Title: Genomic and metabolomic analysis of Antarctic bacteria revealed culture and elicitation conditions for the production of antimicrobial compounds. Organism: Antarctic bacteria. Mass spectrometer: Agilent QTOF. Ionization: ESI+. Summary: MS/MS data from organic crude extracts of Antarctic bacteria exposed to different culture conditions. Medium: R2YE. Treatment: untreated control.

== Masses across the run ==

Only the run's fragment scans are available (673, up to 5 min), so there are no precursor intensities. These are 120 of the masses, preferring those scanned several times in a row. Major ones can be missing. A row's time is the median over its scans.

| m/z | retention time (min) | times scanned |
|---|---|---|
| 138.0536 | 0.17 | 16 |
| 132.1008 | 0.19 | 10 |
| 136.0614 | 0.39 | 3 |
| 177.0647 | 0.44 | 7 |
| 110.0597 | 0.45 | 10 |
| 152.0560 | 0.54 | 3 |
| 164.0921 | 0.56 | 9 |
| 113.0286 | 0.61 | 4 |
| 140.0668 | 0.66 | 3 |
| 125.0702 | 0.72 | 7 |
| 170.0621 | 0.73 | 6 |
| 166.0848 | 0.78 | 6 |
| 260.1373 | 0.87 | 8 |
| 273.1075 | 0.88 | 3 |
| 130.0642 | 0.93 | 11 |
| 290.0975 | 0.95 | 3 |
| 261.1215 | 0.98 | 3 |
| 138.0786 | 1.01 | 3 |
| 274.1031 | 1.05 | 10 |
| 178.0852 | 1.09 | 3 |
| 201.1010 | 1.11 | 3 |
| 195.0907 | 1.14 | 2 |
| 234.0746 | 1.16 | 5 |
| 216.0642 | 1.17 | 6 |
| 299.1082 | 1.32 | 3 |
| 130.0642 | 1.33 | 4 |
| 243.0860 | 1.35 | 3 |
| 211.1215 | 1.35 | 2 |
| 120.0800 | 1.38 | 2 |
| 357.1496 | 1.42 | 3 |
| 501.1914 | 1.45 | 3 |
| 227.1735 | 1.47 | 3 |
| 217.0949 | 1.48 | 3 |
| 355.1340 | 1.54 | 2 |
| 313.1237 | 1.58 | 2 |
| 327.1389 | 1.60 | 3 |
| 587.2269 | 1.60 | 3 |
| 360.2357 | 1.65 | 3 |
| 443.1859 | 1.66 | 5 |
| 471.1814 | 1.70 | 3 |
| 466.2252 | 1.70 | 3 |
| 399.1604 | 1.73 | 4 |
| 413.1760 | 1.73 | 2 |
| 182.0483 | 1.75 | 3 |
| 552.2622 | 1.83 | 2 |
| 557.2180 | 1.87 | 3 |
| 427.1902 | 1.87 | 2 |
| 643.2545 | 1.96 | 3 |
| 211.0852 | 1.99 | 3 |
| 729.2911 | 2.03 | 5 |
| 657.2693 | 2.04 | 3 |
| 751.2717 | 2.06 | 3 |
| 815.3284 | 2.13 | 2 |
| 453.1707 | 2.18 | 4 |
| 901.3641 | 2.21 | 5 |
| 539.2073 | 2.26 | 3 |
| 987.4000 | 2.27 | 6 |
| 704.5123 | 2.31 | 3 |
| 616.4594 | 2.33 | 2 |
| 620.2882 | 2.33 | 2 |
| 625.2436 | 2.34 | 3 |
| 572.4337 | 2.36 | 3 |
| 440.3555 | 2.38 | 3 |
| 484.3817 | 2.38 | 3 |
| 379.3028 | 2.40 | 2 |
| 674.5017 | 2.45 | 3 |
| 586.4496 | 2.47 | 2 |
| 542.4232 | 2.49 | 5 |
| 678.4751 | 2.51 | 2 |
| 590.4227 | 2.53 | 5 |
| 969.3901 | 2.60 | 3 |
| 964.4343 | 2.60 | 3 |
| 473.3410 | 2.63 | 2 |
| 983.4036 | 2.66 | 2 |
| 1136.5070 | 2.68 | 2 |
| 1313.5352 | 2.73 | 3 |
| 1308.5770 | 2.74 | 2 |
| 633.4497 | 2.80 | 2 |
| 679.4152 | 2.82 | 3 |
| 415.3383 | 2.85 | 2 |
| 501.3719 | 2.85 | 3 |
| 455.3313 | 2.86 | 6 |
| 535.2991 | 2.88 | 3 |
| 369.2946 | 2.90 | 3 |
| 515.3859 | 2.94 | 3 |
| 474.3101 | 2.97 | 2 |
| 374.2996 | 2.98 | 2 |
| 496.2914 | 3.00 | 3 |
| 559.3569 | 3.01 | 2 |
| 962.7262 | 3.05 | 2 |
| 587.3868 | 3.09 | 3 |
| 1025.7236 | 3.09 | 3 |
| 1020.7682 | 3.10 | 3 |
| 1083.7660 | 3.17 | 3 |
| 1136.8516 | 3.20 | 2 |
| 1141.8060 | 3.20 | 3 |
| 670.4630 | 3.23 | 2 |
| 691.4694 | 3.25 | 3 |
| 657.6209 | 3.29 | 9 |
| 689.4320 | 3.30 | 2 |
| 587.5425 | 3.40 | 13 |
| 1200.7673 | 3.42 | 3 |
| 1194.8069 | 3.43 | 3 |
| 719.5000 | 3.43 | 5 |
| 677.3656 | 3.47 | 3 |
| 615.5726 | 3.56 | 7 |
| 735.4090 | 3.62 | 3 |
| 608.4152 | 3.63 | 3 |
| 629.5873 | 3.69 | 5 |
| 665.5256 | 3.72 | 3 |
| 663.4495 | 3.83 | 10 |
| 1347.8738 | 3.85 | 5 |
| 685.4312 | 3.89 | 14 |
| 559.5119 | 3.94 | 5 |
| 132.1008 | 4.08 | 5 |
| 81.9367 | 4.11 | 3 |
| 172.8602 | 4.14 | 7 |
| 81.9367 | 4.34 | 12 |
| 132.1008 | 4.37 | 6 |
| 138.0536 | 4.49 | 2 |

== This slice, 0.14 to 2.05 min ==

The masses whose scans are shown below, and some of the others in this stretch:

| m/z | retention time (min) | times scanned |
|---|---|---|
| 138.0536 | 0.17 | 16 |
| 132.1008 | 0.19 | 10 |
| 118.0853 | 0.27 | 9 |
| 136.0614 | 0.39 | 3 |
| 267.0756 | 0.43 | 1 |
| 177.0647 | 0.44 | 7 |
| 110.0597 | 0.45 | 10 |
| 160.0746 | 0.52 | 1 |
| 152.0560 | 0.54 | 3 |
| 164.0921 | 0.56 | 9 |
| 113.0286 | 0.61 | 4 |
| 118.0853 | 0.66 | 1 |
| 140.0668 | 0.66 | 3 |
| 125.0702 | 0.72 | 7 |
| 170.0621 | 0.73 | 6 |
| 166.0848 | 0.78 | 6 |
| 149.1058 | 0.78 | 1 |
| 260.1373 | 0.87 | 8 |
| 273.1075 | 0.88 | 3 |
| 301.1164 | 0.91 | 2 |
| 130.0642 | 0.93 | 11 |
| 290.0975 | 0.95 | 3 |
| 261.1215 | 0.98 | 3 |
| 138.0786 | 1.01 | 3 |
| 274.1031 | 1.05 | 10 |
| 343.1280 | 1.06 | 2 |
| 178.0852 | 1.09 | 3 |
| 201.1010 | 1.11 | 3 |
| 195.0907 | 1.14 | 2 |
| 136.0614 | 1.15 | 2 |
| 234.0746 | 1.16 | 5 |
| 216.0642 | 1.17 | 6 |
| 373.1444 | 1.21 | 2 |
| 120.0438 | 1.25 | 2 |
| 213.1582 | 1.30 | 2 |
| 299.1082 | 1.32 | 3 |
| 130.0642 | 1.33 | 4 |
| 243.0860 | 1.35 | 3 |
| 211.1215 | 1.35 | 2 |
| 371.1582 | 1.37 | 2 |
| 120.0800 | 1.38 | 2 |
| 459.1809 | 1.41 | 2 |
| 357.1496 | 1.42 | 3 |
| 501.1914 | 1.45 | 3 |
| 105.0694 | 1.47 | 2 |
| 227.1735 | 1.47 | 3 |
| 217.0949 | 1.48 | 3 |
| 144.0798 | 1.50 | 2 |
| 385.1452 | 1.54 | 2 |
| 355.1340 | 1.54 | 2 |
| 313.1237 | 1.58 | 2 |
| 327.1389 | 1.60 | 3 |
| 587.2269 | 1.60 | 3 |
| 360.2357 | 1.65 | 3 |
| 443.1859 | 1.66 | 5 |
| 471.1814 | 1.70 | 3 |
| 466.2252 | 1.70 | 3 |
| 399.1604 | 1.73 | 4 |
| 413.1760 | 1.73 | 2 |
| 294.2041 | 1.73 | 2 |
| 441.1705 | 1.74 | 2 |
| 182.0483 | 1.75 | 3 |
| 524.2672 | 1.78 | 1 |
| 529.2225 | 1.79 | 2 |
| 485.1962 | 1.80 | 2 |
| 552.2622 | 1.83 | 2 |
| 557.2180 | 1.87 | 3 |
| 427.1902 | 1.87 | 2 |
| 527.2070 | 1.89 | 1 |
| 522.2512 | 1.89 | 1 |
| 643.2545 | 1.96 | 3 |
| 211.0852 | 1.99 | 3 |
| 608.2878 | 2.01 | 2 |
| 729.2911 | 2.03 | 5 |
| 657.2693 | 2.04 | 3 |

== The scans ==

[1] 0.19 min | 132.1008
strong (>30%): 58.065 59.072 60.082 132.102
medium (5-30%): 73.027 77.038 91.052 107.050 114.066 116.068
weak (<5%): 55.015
Ion formula C6H14NO2+; adduct and structure open. This scan alone may not settle the call. Estimated probability 0.98.
Fragment ions: 58.065 C3H8N+; 73.027 C3H5O2+; 132.102 precursor

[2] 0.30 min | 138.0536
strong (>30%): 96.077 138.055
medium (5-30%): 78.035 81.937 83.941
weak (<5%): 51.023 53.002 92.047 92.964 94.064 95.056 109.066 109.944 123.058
Ion formula C7H8NO2+; adduct and structure open. This scan alone may not settle the call.

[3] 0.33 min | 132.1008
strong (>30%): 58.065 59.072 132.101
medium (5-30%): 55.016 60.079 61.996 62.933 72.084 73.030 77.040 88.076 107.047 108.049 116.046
C6H14NO2+; most likely C6H13NO2 as [M+H]+. No structure assigned. Estimated probability 0.88.
Ranked candidates for C6H13NO2 [M+H]+: Beta-alanine betaine, C[N+](C)(C)CCC(=O)[O-] (0.54); none of these (0.46)
Fragment ions: 55.016 C3H3O+; 58.065 C3H8N+; 60.079 C3H10N+; 88.076 C4H10NO+; 132.101 precursor

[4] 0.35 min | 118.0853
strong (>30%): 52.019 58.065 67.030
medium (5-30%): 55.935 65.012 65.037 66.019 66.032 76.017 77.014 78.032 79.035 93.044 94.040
Ion formula probably C5H12NO2+. Much of the strong signal is not assigned to this ion.

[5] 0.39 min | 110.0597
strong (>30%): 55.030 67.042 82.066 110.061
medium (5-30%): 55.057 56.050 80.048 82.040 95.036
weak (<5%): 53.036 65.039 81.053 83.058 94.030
Precursor loses CO to 82.066, CH2O to 80.048, CH3NO to 65.039. Low-mass fragments fit 82.066 C5H8N+, 65.039 C5H5+, 56.050 C3H6N+, 55.030 C2H3N2+. Formula: undetermined. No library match.

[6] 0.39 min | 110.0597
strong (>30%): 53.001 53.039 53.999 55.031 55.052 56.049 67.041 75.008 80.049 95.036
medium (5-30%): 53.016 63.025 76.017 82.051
C6H8NO+; most likely C6H7NO as [M+H]+. No structure assigned.

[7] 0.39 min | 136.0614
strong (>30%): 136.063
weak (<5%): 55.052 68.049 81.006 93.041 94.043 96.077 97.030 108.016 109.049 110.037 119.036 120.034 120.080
Ion formula probably C5H6N5+.

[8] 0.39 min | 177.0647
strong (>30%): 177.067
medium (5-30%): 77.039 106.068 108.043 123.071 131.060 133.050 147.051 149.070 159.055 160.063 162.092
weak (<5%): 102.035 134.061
C9H9N2O2+; most likely C9H8N2O2 as [M+H]+. No structure assigned. Estimated probability 0.82.
Ranked candidates for C9H8N2O2 [M+H]+: Cc1ccc2[nH]c(=O)c(=O)[nH]c2c1 (0.06); 2-methylquinoxaline-5,8-diol, Cc1cnc2c(O)ccc(O)c2n1 (0.04); none of these (0.90)
Fragment ions: 77.039 C6H5+; 102.035 C7H4N+; 108.043 C6H6NO+; 131.060 C8H7N2+; 134.061 C8H8NO+; 149.070 C8H9N2O+; 159.055 C9H7N2O+; 177.067 precursor

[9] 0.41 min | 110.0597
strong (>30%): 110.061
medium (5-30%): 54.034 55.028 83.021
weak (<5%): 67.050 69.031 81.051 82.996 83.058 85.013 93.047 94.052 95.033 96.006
Ion formula C6H8NO+; adduct and structure open. This scan alone may not settle the call.

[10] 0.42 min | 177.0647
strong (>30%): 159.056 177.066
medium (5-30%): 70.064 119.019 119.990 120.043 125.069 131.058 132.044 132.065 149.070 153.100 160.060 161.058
C9H9N2O2+; most likely C9H8N2O2 as [M+H]+. No structure assigned. Estimated probability 0.84.
Fragment ions: 120.043 C7H6NO+; 131.058 C8H7N2+; 132.044 C8H6NO+; 149.070 C8H9N2O+; 159.056 C9H7N2O+; 177.066 precursor

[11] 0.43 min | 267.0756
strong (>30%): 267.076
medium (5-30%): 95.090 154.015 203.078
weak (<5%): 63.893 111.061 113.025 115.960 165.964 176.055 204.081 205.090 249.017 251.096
Ion formula probably C10H16N2NaO3S+. This scan alone may not settle the call. Estimated probability 0.69.
Ranked candidates for C10H16N2O3S [M+Na]+: Cyclo(L-Pro-OMet), C[S+]([O-])CCC1NC(=O)C2CCCN2C1=O (0.26); none of these (0.74)
Fragment ions: 203.078 C9H12N2NaO2+; 267.076 precursor

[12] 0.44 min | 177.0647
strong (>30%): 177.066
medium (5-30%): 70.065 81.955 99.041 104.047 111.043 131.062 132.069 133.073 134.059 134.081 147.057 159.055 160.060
Ion formula probably C9H9N2O2+.

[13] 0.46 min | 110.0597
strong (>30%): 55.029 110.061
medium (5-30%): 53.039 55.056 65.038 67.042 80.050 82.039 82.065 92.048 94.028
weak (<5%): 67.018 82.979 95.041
C6H8NO+; most likely C6H7NO as [M+H]+. No structure assigned. Estimated probability 0.98. Class: Pyridines and derivatives.
Ranked candidates for C6H7NO [M+H]+: 6-Methyl-3-hydroxypyridine, Cc1ccc(O)cn1 (0.35); 3-Hydroxy-2-methylpyridine, Cc1ncccc1O (0.05); none of these (0.60)
Fragment ions: 53.039 C4H5+; 55.056 C4H7+; 65.038 C5H5+; 67.018 C4H3O+; 80.050 C5H6N+; 82.065 C5H8N+; 92.048 C6H6N+; 94.028 C5H4NO+; 110.061 precursor

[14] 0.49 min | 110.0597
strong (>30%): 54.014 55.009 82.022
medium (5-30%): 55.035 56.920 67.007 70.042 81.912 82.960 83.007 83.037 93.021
Ion formula C6H8NO+; adduct and structure open. This scan alone may not settle the call.

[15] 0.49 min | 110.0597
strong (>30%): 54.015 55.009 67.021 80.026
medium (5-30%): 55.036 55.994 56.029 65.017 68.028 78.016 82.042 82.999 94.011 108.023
Ion formula probably C6H8NO+. Much of the strong signal is not assigned to this ion.

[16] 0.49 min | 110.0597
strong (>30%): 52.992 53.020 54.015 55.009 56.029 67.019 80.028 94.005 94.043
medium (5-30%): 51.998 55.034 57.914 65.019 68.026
Ion formula probably C6H8NO+. Much of the strong signal is not assigned to this ion.

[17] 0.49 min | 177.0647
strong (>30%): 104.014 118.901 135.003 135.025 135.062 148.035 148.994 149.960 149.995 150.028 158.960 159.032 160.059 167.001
Ion formula C9H9N2O2+; adduct and structure open. This scan alone may not settle the call.

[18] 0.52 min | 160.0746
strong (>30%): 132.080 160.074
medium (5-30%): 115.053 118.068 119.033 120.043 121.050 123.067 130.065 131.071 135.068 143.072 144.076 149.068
C10H10NO+; most likely C10H9NO as [M+H]+. No structure assigned. Estimated probability 0.88.
Ranked candidates for C10H9NO [M+H]+: Indole-3-acetaldehyde, O=CCc1c[nH]c2ccccc12 (0.16); none of these (0.84)
Fragment ions: 115.053 C9H7+; 120.043 C7H6NO+; 130.065 C9H8N+; 132.080 C9H10N+; 160.074 precursor

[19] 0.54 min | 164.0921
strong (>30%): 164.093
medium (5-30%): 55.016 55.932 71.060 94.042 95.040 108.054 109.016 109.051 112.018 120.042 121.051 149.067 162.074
Tentatively 6-dimethylaminopurine, CN(C)c1ncnc2nc[nH]c12 (C7H9N5, [M+H]+).

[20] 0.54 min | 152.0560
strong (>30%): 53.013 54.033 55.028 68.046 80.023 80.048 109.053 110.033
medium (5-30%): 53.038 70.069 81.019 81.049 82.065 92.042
Ion formula C5H6N5O+; adduct and structure open.

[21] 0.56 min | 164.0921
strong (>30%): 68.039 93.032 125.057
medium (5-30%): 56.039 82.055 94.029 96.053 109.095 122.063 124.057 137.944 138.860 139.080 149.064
Ion formula C7H10N5+; adduct and structure open. This scan alone may not settle the call.

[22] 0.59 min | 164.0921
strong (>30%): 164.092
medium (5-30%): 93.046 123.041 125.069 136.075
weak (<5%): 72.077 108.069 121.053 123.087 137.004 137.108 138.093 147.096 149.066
Ion formula C7H10N5+; adduct and structure open. This scan alone may not settle the call.

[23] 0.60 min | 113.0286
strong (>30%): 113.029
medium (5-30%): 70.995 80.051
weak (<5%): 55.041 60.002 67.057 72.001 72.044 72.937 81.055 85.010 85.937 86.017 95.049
Precursor loses HCN to 86.017. Formula: undetermined. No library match.

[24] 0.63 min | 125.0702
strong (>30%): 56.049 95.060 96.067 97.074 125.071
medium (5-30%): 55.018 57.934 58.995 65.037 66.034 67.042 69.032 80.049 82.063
C6H9N2O+; most likely C6H8N2O as [M+H]+. No structure assigned. Estimated probability 0.84.
Ranked candidates for C6H8N2O [M+H]+: Cn1cnc(CC=O)c1 (0.15); none of these (0.85)
Fragment ions: 55.018 C3H3O+; 56.049 C3H6N+; 65.037 C5H5+; 66.034 C4H4N+; 69.032 C4H5O+; 80.049 C5H6N+; 82.063 C5H8N+; 95.060 C5H7N2+; 97.074 C5H9N2+; 125.071 precursor

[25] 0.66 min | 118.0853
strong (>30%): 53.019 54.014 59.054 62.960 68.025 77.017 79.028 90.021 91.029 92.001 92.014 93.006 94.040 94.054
Ion formula probably C5H12NO2+.

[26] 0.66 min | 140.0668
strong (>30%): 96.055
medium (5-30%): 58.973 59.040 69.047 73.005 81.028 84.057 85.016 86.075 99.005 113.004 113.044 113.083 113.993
Ion formula probably C5H11NNaO2+. This scan alone may not settle the call.

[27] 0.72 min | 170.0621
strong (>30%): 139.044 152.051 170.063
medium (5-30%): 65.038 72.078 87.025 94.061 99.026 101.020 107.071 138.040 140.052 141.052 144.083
C8H12NOS+; most likely C8H11NOS as [M+H]+. No structure assigned. Estimated probability 0.87.
Fragment ions: 65.038 C5H5+; 87.025 C4H7S+; 99.026 C5H7S+; 140.052 C7H10NS+; 152.051 C8H10NS+; 170.063 precursor

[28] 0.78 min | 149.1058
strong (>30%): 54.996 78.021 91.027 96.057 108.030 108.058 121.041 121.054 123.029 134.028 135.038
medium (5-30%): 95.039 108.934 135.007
Ion formula probably C9H13N2+. This scan alone may not settle the call.

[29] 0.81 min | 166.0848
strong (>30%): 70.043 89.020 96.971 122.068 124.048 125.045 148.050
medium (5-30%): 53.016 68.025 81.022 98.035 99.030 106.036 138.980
Ion formula probably C9H12NO2+. This scan alone may not settle the call. Much of the strong signal is not assigned to this ion.

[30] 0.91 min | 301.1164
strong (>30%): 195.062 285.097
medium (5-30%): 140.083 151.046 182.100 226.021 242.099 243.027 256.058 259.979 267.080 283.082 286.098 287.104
Ion formula probably C16H17N2O4+. This scan alone may not settle the call.

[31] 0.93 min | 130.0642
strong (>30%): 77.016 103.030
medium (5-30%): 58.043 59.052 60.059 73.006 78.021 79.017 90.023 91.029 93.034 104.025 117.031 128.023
Ion formula C9H8N+; adduct and structure open. This scan alone may not settle the call.

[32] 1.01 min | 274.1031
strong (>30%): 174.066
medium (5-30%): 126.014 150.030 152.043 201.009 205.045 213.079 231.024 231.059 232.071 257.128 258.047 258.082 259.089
Ranked ion formulas (unconfirmed): C13H21ClNOS+ 0.10; C10H16N3O6+ 0.10. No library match.

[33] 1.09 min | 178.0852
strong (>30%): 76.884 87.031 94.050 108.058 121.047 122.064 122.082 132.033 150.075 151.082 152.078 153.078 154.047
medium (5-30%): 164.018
Ion formula probably C10H12NO2+. This scan alone may not settle the call.

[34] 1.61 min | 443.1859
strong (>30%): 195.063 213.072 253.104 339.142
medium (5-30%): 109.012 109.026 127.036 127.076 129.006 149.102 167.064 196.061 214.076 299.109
Low-mass fragments fit 127.076 C7H11O2+. Formula: undetermined. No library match.

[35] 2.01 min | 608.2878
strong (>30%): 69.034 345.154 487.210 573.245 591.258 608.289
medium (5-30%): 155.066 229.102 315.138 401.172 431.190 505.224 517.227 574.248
Precursor loses NH3 to 591.258, C3H9NO2 to 517.227. Formula: undetermined. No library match.

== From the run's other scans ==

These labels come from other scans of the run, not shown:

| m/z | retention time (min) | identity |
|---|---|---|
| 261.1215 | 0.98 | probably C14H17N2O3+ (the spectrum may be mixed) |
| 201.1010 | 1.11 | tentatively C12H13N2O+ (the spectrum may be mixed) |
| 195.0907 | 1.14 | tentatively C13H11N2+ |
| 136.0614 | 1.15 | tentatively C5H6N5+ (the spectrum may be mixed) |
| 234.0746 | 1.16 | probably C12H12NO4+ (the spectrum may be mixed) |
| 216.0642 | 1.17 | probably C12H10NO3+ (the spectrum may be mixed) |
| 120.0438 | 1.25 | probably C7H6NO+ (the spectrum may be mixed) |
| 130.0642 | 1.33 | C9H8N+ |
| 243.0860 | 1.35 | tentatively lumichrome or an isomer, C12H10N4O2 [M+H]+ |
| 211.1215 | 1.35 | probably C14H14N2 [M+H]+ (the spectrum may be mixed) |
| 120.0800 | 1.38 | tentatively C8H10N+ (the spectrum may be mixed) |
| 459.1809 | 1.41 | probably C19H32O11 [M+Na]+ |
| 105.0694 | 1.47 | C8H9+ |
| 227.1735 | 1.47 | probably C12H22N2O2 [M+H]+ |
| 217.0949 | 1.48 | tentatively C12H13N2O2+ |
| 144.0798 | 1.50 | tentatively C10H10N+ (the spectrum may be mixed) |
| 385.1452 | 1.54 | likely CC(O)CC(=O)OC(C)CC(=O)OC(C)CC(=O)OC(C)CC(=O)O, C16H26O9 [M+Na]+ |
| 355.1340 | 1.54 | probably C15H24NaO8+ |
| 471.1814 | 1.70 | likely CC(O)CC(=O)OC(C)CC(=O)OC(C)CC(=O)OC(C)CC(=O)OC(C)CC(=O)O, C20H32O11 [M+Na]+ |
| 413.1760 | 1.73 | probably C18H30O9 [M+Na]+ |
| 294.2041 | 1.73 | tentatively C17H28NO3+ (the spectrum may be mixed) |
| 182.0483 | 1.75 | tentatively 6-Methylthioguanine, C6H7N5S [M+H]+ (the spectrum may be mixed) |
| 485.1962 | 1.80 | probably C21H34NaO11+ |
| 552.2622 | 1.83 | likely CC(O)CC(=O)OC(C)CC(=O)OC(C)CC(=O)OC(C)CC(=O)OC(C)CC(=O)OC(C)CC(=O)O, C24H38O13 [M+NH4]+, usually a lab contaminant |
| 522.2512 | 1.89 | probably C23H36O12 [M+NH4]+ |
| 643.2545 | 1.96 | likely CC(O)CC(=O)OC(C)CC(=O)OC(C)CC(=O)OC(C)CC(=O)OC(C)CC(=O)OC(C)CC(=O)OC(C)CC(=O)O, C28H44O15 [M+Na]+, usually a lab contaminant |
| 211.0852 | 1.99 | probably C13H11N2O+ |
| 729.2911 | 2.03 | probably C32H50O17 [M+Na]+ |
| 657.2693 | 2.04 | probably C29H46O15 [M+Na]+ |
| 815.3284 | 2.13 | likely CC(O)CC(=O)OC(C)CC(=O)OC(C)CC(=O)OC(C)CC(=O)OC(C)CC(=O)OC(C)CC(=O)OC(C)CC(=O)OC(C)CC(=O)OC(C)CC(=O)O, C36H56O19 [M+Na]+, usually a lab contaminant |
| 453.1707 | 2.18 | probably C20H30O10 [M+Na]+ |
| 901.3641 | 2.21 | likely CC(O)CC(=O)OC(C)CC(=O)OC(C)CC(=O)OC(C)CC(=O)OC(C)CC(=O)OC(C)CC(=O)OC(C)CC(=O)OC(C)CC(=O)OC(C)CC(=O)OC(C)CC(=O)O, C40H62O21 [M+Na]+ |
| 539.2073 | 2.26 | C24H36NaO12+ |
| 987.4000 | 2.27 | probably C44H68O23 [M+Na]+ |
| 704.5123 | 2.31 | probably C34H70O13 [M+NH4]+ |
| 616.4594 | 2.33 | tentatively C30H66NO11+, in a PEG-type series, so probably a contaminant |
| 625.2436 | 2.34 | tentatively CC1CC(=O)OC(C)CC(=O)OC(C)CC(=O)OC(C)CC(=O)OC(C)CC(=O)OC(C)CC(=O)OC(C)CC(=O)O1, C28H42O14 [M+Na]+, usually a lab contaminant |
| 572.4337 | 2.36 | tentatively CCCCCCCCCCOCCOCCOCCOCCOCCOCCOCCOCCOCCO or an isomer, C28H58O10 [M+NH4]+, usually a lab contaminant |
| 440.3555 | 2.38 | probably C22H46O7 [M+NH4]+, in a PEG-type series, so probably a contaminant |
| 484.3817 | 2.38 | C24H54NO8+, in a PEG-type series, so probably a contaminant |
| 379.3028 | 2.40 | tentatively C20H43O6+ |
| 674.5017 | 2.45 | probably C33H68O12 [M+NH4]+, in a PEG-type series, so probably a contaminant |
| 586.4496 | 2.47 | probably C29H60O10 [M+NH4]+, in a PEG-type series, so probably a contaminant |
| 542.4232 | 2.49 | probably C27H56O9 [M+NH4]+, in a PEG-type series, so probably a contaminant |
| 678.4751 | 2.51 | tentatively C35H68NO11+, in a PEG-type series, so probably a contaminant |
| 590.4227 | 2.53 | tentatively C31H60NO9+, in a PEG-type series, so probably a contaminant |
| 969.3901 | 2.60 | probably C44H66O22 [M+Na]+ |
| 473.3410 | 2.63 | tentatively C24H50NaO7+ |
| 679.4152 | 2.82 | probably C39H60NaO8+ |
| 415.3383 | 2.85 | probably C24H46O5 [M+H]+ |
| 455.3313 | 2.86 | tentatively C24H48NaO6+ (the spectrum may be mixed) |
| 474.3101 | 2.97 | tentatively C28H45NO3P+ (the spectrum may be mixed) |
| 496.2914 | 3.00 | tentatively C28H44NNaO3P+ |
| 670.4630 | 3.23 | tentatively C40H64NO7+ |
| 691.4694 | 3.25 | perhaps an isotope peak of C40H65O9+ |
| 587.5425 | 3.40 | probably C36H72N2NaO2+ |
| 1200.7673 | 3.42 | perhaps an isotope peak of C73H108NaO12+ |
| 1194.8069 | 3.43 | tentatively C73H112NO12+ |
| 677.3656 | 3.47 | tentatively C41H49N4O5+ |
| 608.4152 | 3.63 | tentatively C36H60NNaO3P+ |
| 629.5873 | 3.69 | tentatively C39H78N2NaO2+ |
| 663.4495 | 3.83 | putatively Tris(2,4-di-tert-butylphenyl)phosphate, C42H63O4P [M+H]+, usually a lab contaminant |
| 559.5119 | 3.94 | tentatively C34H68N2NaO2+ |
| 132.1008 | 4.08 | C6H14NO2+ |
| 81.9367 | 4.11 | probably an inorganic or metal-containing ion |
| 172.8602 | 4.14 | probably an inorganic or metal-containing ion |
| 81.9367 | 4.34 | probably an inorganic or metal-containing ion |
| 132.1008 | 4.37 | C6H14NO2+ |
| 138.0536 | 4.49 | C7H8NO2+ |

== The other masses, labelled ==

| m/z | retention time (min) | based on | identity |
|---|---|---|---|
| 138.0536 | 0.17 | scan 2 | probably C7H8NO2+ |
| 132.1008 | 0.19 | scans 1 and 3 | probably C6H13NO2 [M+H]+ |
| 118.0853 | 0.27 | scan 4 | tentatively C5H12NO2+ (the spectrum may be mixed) |
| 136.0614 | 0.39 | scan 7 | tentatively C5H6N5+ |
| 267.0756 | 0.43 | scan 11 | tentatively C10H16N2NaO3S+ |
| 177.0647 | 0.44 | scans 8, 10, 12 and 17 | probably C9H8N2O2 [M+H]+ |
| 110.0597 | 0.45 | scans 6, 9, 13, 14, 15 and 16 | probably C6H7NO [M+H]+ |
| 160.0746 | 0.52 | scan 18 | probably C10H9NO [M+H]+ |
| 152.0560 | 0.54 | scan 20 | probably C5H6N5O+ |
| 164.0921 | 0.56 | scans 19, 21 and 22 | tentatively 6-dimethylaminopurine, C7H9N5 [M+H]+ |
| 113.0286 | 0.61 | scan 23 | not assigned |
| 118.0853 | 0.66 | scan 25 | tentatively C5H12NO2+ |
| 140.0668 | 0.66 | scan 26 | tentatively C5H11NNaO2+ |
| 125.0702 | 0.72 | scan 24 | probably C6H8N2O [M+H]+ |
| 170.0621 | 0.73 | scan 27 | probably C8H11NOS [M+H]+ |
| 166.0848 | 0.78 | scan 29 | tentatively C9H12NO2+ (the spectrum may be mixed) |
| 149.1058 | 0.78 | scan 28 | tentatively C9H13N2+ |
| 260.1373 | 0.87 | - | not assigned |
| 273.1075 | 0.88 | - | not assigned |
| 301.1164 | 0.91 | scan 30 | tentatively C16H17N2O4+ |
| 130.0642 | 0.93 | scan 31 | probably C9H8N+ |
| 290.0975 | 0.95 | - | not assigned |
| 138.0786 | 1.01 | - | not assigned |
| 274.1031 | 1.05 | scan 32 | not assigned |
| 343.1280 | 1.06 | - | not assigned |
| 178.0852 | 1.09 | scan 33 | tentatively C10H12NO2+ |
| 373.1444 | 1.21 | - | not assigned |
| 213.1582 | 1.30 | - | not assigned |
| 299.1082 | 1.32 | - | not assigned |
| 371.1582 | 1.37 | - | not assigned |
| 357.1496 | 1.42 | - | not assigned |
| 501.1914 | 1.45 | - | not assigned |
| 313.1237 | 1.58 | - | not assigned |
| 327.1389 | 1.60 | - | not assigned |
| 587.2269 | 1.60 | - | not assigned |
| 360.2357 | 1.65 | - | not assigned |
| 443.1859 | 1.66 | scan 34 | not assigned |
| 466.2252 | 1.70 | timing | probably [M+NH4]+ of the molecule that gives 471.1814 (C20H32O11) |
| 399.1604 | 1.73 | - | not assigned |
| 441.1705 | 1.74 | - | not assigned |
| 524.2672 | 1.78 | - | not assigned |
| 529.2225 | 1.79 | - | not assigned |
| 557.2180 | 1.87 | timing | probably [M+Na]+ of the molecule that gives 552.2622 (C24H38O13), usually a lab contaminant |
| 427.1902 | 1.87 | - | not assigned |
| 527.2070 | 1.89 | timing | probably [M+Na]+ of the molecule that gives 522.2512 (C23H36O12) |
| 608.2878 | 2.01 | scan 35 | not assigned |
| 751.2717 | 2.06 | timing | probably [M+2Na-H]+ of the molecule that gives 729.2911 (C32H50O17) |
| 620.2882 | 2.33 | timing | probably [M+NH4]+ of the molecule that gives 625.2436 (C28H42O14), usually a lab contaminant |
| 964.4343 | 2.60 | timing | probably [M+NH4]+ of the molecule that gives 969.3901 (C44H66O22) |
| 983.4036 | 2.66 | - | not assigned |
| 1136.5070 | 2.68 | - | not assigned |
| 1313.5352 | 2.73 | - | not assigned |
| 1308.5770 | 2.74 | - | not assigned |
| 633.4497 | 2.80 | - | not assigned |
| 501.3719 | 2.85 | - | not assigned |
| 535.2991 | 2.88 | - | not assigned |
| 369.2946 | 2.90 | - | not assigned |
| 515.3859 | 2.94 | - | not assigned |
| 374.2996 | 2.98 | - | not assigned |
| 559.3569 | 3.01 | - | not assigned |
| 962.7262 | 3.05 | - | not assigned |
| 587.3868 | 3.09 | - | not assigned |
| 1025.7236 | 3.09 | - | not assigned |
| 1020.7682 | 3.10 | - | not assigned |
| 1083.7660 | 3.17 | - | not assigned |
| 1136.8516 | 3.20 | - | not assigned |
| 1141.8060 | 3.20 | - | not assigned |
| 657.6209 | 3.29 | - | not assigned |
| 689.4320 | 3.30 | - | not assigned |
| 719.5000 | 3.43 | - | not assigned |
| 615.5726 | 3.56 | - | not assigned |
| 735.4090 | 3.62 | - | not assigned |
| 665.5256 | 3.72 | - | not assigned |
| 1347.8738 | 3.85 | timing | probably [2M+Na]+ of the molecule that gives 663.4495 (putatively Tris(2,4-di-tert-butylphenyl)phosphate), usually a lab contaminant |
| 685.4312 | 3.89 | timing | probably [M+Na]+ of the molecule that gives 663.4495 (putatively Tris(2,4-di-tert-butylphenyl)phosphate), usually a lab contaminant |

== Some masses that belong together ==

- At 1.70 min, 2 masses probably come from one molecule, likely CC(O)CC(=O)OC(C)CC(=O)OC(C)CC(=O)OC(C)CC(=O)OC(C)CC(=O)O (C20H32O11): 471.1814 [M+Na]+ and 466.2252 [M+NH4]+.
- At 1.83 min, 2 masses probably come from one molecule, likely CC(O)CC(=O)OC(C)CC(=O)OC(C)CC(=O)OC(C)CC(=O)OC(C)CC(=O)OC(C)CC(=O)O (C24H38O13), usually a lab contaminant: 552.2622 [M+NH4]+ and 557.2180 [M+Na]+.
- At 1.89 min, 2 masses probably come from one molecule, C23H36O12: 522.2512 [M+NH4]+ and 527.2070 [M+Na]+.
- At 2.03 min, 2 masses probably come from one molecule, C32H50O17: 729.2911 [M+Na]+ and 751.2717 [M+2Na-H]+.
- At 2.34 min, 2 masses probably come from one molecule, tentatively CC1CC(=O)OC(C)CC(=O)OC(C)CC(=O)OC(C)CC(=O)OC(C)CC(=O)OC(C)CC(=O)OC(C)CC(=O)O1 (C28H42O14), usually a lab contaminant: 625.2436 [M+Na]+ and 620.2882 [M+NH4]+.
- At 2.60 min, 2 masses probably come from one molecule, C44H66O22: 969.3901 [M+Na]+ and 964.4343 [M+NH4]+.
- At 3.83 min, 3 masses probably come from one molecule, putatively Tris(2,4-di-tert-butylphenyl)phosphate (C42H63O4P), usually a lab contaminant: 663.4495 [M+H]+, 685.4312 [M+Na]+ and 1347.8738 [2M+Na]+.